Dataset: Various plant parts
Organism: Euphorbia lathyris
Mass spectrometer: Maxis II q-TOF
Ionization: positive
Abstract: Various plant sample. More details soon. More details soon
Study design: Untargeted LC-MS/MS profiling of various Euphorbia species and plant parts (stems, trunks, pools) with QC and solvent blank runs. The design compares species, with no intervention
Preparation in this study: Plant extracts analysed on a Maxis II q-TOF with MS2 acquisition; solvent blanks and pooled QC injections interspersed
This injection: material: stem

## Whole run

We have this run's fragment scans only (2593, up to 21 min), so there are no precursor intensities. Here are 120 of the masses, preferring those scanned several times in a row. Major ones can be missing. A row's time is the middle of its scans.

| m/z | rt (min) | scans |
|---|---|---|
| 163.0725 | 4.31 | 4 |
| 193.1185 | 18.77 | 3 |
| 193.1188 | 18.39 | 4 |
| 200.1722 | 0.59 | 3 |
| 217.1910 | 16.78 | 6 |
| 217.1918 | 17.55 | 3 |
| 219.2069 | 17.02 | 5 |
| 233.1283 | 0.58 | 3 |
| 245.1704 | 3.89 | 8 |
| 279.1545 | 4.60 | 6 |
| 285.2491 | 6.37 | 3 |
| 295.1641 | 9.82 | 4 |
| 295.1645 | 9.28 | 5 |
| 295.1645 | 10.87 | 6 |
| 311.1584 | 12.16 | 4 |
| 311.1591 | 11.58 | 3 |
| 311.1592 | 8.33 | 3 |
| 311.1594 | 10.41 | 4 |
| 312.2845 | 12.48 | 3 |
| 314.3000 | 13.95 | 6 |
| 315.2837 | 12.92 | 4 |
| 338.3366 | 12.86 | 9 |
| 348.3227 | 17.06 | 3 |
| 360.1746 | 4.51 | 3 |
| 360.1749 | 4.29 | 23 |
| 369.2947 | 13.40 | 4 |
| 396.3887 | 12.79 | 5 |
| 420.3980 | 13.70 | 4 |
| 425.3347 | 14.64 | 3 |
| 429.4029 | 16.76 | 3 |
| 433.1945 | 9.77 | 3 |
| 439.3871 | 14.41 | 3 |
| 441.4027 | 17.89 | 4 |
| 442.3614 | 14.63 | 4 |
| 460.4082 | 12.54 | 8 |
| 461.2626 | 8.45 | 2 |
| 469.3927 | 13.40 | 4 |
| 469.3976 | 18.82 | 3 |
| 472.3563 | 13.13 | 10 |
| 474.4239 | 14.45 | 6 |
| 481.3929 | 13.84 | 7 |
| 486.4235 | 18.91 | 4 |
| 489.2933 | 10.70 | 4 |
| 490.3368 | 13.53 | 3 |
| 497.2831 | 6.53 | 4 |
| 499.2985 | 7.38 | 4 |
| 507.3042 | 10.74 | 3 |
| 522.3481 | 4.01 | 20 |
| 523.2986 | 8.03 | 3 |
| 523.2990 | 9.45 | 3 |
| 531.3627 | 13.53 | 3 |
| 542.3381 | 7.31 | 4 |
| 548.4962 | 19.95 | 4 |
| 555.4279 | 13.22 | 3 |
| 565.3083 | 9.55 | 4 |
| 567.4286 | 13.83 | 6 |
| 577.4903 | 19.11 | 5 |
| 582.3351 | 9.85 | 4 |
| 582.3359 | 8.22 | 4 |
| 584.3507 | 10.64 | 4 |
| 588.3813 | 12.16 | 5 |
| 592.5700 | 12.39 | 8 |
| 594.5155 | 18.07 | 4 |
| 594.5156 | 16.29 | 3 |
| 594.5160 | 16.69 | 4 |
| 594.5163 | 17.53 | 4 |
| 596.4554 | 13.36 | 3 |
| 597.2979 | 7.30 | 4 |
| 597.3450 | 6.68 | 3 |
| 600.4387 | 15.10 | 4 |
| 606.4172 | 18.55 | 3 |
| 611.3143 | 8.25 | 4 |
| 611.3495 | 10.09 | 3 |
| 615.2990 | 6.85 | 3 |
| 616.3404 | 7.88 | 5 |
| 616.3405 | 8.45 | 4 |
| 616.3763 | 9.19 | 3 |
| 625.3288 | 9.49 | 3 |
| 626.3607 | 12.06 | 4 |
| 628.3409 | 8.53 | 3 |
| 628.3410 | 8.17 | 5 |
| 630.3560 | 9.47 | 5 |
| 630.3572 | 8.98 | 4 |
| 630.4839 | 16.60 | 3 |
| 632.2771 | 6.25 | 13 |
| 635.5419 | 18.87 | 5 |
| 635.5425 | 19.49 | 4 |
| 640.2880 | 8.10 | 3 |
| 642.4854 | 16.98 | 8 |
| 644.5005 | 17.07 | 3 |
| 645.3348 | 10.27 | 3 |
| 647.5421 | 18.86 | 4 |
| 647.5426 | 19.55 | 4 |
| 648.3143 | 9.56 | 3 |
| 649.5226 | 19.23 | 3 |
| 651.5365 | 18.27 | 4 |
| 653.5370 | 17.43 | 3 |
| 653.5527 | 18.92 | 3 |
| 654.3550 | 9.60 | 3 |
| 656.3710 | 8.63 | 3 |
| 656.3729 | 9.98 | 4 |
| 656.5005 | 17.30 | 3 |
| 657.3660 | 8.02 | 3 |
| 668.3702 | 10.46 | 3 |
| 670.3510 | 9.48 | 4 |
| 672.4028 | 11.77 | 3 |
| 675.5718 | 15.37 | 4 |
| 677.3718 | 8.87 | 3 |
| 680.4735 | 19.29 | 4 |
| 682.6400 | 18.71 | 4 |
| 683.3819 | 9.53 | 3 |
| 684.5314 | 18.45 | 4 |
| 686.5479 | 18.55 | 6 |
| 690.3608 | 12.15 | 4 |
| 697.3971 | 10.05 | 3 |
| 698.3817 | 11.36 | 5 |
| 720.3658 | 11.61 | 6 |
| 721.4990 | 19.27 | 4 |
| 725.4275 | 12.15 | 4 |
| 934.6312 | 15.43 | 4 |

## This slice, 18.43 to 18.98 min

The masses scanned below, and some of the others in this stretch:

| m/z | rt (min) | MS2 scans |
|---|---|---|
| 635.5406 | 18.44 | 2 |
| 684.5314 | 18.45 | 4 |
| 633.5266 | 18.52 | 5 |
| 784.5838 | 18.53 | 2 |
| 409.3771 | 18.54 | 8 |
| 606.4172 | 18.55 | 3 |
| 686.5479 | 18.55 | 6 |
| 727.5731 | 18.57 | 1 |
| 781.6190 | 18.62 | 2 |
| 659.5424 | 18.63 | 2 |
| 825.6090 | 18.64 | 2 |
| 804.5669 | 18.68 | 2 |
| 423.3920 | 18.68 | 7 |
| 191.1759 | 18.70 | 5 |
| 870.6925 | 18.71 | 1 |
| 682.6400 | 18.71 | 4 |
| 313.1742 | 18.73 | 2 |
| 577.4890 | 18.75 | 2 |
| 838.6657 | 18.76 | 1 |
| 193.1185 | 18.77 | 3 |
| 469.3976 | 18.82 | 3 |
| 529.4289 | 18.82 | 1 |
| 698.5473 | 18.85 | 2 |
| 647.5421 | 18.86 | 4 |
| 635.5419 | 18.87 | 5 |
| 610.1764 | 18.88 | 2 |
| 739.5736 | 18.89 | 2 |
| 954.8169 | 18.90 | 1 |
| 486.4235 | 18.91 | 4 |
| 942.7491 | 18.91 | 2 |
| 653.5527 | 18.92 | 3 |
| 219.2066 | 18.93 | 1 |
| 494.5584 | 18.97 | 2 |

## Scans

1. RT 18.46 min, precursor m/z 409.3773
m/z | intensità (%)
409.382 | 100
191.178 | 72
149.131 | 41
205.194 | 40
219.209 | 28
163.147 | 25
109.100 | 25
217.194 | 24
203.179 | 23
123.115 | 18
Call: Ion formula C30H49+; adduct and structure open. A better scan would help confirm this.
Annotated peaks:
- 409.382 C30H49+ precursor
- 219.209 C16H27+
- 217.194 C16H25+
- 205.194 C15H25+
- 203.179 C15H23+
- 191.178 C14H23+
- 163.147 C12H19+
- 149.131 C11H17+
- 123.115 C9H15+
- 109.100 C8H13+

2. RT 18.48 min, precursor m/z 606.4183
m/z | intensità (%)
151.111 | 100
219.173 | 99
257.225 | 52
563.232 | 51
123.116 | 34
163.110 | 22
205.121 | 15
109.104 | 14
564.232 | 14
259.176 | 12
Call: Tentative formulas, best first: C38H56NO5+ 0.20. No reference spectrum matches.

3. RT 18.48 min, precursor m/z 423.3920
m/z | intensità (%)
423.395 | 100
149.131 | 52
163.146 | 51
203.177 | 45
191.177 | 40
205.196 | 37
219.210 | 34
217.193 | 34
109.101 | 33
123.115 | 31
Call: Tentative formulas, best first: C26H51N2O2+ 0.18. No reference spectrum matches.

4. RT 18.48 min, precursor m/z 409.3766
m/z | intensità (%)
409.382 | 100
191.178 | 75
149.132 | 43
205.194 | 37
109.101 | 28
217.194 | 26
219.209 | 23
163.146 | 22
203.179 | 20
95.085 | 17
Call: Tentative formulas, best first: C25H49N2O2+ 0.25. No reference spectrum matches.

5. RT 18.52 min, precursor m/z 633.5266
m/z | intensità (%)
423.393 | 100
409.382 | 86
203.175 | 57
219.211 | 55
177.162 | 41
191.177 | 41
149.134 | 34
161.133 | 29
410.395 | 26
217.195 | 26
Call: Formula: undetermined. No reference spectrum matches.

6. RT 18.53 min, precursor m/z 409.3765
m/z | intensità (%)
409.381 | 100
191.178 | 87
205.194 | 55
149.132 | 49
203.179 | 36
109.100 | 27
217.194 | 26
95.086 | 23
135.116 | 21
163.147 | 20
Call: The ion at 205.194 would be the monomer if this is a proton-bound dimer. Tentative formulas, best first: C25H49N2O2+ 0.19. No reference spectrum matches.

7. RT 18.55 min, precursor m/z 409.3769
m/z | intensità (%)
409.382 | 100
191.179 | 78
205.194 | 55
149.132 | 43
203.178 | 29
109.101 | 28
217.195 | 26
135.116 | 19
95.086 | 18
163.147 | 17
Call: The ion at 205.194 would be the monomer if this is a proton-bound dimer. Tentative formulas, best first: C25H49N2O2+ 0.22. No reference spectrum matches.

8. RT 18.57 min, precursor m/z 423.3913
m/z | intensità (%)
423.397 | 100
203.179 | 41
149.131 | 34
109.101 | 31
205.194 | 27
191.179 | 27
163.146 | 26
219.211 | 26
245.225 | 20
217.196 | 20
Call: Tentative formulas, best first: C26H51N2O2+ 0.12. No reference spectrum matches.

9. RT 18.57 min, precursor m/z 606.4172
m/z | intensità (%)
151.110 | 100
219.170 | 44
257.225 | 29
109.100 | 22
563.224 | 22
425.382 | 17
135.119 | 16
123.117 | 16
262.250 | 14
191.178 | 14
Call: By mass alone: 123.117 C9H15+. Formula: undetermined. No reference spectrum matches.

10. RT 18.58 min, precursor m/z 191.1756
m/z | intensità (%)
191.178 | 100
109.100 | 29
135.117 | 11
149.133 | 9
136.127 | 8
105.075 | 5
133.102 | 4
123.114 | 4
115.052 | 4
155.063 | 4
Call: Mass differences fit C5H8 to 123.114. Formula: undetermined. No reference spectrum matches.

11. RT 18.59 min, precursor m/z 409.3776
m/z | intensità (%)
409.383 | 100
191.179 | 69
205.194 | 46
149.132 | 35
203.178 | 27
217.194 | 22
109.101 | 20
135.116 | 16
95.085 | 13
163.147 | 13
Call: Ion formula C30H49+; adduct and structure open. A better scan would help confirm this.
Annotated peaks:
- 409.383 C30H49+ precursor
- 217.194 C16H25+
- 205.194 C15H25+
- 203.178 C15H23+
- 191.179 C14H23+
- 163.147 C12H19+
- 149.132 C11H17+
- 135.116 C10H15+
- 109.101 C8H13+
- 95.085 C7H11+

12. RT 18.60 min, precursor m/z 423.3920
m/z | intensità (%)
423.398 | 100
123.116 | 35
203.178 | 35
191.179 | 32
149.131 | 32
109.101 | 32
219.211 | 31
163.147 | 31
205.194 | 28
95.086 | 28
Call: Tentative formulas, best first: C26H51N2O2+ 0.37. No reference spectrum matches.

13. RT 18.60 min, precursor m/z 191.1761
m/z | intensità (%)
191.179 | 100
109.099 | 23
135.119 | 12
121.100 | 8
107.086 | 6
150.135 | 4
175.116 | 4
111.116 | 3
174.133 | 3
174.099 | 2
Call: By mass alone: 111.116 C8H15+. Formula: undetermined. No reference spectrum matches.

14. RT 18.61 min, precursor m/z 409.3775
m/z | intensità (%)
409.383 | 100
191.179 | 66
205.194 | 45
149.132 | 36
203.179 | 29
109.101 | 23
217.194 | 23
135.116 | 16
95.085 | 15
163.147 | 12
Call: Tentative composition C30H49+. A better scan would help confirm this.
Annotated peaks:
- 409.383 C30H49+ precursor
- 217.194 C16H25+
- 205.194 C15H25+
- 203.179 C15H23+
- 191.179 C14H23+
- 163.147 C12H19+
- 149.132 C11H17+
- 135.116 C10H15+
- 109.101 C8H13+
- 95.085 C7H11+

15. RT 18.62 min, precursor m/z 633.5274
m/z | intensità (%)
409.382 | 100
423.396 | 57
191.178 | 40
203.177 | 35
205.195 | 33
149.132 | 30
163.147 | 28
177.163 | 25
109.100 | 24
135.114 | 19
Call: Tentative formulas, best first: C43H69O3+ 0.20. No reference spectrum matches.

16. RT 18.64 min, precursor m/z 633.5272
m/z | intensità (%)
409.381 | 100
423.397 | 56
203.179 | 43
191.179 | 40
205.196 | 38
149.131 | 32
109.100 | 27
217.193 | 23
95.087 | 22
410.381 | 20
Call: By mass alone: 95.087 C7H11+. Tentative formulas, best first: C43H69O3+ 0.32. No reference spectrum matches.

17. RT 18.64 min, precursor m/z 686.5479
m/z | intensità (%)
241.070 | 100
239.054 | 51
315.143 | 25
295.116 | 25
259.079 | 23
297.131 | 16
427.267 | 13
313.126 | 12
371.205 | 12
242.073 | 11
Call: Tentative composition C39H76NO8+.
Annotated peaks:
- 371.205 C19H31O7+
- 315.143 C15H23O7+
- 313.126 C15H21O7+
- 297.131 C15H21O6+
- 295.116 C15H19O6+
- 259.079 C11H15O7+
- 241.070 C11H13O6+
- 239.054 C11H11O6+

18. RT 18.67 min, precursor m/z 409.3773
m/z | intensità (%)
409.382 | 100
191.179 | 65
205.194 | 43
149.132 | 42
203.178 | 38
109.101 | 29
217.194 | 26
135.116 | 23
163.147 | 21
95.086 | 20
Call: Tentative composition C30H49+. A better scan would help confirm this.
Annotated peaks:
- 409.382 C30H49+ precursor
- 217.194 C16H25+
- 205.194 C15H25+
- 203.178 C15H23+
- 191.179 C14H23+
- 163.147 C12H19+
- 149.132 C11H17+
- 135.116 C10H15+
- 109.101 C8H13+
- 95.086 C7H11+

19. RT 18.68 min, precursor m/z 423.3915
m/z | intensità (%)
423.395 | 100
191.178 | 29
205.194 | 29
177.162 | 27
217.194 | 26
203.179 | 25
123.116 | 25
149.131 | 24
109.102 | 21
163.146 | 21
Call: By mass alone: 109.102 C8H13+. Tentative formulas, best first: C26H51N2O2+ 0.13. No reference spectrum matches.

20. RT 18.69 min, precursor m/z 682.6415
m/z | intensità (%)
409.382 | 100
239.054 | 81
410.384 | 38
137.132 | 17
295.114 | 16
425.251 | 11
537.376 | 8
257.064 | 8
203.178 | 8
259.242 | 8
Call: Tentative composition C46H84NO2+. A better scan would help confirm this.

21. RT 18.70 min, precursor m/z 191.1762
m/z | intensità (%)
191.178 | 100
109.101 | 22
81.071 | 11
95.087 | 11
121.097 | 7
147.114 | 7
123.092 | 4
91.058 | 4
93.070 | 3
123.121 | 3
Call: Formula: undetermined. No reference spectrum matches.

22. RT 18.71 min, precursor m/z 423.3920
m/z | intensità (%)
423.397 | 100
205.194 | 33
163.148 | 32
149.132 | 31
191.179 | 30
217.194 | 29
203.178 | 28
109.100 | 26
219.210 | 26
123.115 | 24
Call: Tentative formulas, best first: C26H51N2O2+ 0.38. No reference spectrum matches.

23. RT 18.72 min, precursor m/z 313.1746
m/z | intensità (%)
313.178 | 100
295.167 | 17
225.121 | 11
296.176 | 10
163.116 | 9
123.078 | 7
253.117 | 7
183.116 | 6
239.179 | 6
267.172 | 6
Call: Tentative formulas, best first: C15H25N2O5+ 0.81. If right, neutral C15H24N2O5, [M+H]+. Under C15H25N2O5+: fragments: 295.167 C15H23N2O4+, 267.172 C14H23N2O3+, 253.117 C12H17N2O4+, 225.121 C11H17N2O3+, 183.116 C14H15+, 123.078 C8H11O+. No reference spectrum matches.

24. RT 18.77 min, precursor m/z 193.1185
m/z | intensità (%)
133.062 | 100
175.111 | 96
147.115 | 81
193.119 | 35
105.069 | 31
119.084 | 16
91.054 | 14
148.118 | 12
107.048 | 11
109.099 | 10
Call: Tentative formulas, best first: C10H18NaO2+ 0.14. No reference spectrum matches.

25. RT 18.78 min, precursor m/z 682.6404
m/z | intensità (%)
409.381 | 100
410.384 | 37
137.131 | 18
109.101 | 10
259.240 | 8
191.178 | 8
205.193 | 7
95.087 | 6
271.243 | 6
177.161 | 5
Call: Tentative composition C46H84NO2+. A better scan would help confirm this.
Annotated peaks:
- 409.381 C30H49+
- 271.243 C20H31+
- 259.240 C19H31+
- 205.193 C15H25+
- 191.178 C14H23+
- 137.131 C10H17+
- 109.101 C8H13+
- 95.087 C7H11+

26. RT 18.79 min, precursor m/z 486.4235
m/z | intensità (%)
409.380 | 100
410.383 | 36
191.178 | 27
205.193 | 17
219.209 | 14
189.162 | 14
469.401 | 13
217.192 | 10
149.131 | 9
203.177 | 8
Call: Likely formula C32H52O2 ([M+NH4]+, ion C32H56NO2+). Likely class: Prenol lipids.
Candidates for C32H52O2 [M+NH4]+, with the chance of each:
- lupeol acetate, C=C(C)C1CCC2(C)CCC3(C)C(CCC4C5(C)CCC(OC(C)=O)C(C)(C)C5CCC43C)C12 (19%)
- taraxasterol acetate, C=C1CCC2(C)CCC3(C)C(CCC4C5(C)CCC(OC(C)=O)C(C)(C)C5CCC43C)C2C1C (12%)
- Germanicol acetate, CC(=O)OC1CCC2(C)C(CCC3(C)C2CCC2C4=CC(C)(C)CCC4(C)CCC23C)C1(C)C (9%)
- other (60%)
Annotated peaks:
- 469.401 C32H53O2+ (NH3 lost)
- 409.380 C30H49+ (C2H7NO2 lost)
- 219.209 C16H27+
- 217.192 C16H25+
- 205.193 C15H25+
- 203.177 C15H23+
- 191.178 C14H23+
- 189.162 C14H21+
- 149.131 C11H17+

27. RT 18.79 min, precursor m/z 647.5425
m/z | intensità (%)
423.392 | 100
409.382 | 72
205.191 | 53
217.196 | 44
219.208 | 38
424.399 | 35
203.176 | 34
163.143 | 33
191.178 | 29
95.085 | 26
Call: Tentative composition C40H72NO5+. What was isolated is the M+1 isotope of that ion.

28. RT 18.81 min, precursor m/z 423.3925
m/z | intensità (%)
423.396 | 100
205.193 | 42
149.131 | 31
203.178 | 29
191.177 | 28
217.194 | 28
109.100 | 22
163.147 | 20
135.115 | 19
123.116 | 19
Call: Tentative formulas, best first: C26H51N2O2+ 0.47. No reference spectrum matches.

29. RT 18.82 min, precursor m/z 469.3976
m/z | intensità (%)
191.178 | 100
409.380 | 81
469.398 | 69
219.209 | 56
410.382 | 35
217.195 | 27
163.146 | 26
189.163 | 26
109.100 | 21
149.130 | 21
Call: Likely formula C32H52O2 ([M+H]+, ion C32H53O2+). Likely class: Prenol lipids.
Candidates for C32H52O2 [M+H]+, with the chance of each:
- beta-amyrin acetate, CC(=O)OC1CCC2(C)C(CCC3(C)C2CC=C2C4CC(C)(C)CCC4(C)CCC23C)C1(C)C (7%)
- CC(=O)OC1CCC2(C)C(CCC3(C)C2CC=C2C4C(C)C(C)CCC4(C)CCC23C)C1(C)C (7%)
- other (86%)
Annotated peaks:
- 469.398 C32H53O2+ precursor
- 409.380 C30H49+ (C2H4O2 lost)
- 219.209 C16H27+
- 217.195 C16H25+
- 191.178 C14H23+
- 189.163 C14H21+
- 163.146 C12H19+
- 109.100 C8H13+

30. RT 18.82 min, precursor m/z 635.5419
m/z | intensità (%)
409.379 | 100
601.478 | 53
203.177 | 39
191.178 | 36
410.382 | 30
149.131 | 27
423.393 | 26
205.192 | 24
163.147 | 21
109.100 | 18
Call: Tentative composition C43H71O3+.
Annotated peaks:
- 423.393 C31H51+
- 409.379 C30H49+
- 203.177 C15H23+
- 191.178 C14H23+
- 163.147 C12H19+
- 149.131 C11H17+
- 109.100 C8H13+

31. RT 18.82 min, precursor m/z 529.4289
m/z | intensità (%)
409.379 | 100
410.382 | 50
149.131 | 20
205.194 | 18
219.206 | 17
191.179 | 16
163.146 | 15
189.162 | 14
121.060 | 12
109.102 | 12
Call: Ion formula C34H57O4+; adduct and structure open.
Annotated peaks:
- 409.379 C30H49+
- 205.194 C15H25+
- 191.179 C14H23+
- 189.162 C14H21+
- 163.146 C12H19+
- 149.131 C11H17+
- 109.102 C8H13+

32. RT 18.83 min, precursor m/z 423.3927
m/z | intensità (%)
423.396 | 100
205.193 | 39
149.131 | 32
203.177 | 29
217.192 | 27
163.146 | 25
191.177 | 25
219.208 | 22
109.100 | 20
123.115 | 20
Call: Tentative formulas, best first: C26H51N2O2+ 0.50. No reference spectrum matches.

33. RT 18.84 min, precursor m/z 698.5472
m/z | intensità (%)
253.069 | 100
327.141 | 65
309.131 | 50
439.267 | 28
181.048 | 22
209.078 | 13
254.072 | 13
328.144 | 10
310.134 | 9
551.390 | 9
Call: Likely formula C40H72O8 ([M+NH4]+, ion C40H76NO8+). A better scan would help confirm this.
Annotated peaks:
- 309.131 C16H21O6+
- 253.069 C12H13O6+
- 209.078 C11H13O4+
- 181.048 C9H9O4+

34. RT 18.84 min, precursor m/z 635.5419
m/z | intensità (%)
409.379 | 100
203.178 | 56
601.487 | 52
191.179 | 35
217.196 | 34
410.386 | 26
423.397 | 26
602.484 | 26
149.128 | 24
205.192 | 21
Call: Tentative composition C43H71O3+.
Annotated peaks:
- 423.397 C31H51+
- 409.379 C30H49+
- 217.196 C16H25+
- 203.178 C15H23+
- 191.179 C14H23+

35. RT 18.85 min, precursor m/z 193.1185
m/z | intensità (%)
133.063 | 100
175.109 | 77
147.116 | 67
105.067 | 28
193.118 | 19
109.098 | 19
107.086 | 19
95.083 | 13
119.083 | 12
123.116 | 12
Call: Tentative formulas, best first: C10H18NaO2+ 0.08. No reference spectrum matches.

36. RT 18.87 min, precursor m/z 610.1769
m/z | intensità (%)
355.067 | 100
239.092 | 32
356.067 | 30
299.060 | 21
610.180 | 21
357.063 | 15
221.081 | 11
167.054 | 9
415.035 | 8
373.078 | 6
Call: Likely siloxane background ion.

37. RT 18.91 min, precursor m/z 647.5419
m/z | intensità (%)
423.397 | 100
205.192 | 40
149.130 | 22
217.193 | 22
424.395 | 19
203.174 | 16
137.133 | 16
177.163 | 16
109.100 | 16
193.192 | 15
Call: By mass alone: 137.133 C10H17+. Formula: undetermined. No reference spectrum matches.

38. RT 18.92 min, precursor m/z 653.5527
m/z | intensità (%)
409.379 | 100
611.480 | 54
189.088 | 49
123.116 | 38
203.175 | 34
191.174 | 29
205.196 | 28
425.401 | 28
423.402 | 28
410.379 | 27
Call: Formula: undetermined. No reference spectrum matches.

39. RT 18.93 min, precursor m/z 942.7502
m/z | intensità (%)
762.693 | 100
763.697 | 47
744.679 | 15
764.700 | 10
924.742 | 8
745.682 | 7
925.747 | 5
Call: Tentatively the lipid HexCer 48:2;O5 (C54H103NO11, [M+H]+).
Annotated peaks:
- 924.742 C54H102NO10+ (H2O lost)
- 762.693 C48H92NO5+
- 744.679 C48H90NO4+

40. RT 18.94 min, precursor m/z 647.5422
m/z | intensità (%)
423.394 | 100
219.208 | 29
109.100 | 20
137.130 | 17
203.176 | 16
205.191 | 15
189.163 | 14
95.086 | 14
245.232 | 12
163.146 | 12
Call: Tentative composition C40H72NO5+. What was isolated is the M+1 isotope of that ion.

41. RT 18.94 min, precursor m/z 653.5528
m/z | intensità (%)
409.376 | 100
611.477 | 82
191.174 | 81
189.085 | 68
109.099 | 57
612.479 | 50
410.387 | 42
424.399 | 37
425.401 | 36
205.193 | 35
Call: Formula: undetermined. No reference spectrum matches.

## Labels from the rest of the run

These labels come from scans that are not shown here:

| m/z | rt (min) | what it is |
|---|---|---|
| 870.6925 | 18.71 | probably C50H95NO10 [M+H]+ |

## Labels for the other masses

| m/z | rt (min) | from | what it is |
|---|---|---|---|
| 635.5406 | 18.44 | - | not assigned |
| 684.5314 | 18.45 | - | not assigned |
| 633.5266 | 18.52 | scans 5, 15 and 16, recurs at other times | not assigned (perhaps background, or a peak's tail) |
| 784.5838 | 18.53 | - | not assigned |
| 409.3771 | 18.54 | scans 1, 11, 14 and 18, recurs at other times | probably C30H49+ (perhaps background, or a peak's tail) |
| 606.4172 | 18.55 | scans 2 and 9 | not assigned |
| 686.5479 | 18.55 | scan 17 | tentatively C39H76NO8+ |
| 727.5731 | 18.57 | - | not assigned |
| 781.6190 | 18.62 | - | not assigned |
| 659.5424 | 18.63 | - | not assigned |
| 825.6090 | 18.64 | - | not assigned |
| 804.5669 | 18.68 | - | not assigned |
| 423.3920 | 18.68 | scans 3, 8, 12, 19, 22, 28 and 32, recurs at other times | not assigned (perhaps background, or a peak's tail) |
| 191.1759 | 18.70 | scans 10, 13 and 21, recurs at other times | not assigned (perhaps background, or a peak's tail) |
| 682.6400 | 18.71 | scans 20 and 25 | tentatively C46H84NO2+ |
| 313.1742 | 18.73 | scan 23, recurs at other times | not assigned (perhaps background, or a peak's tail) |
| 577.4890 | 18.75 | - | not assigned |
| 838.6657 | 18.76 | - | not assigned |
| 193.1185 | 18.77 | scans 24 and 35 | not assigned |
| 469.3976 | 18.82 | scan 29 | probably C32H52O2 [M+H]+ |
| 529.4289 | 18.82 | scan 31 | C34H57O4+ |
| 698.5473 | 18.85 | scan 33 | probably C40H72O8 [M+NH4]+ |
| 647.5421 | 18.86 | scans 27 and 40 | perhaps an isotope peak of C40H72NO5+ |
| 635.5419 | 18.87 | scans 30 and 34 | tentatively C43H71O3+ |
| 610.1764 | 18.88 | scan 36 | probably a siloxane background ion |
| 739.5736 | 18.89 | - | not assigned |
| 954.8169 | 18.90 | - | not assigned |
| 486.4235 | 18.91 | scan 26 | probably C32H52O2 [M+NH4]+ |
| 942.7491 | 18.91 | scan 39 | tentatively HexCer 48:2;O5, C54H103NO11 [M+H]+ |
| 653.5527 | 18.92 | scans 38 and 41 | not assigned |
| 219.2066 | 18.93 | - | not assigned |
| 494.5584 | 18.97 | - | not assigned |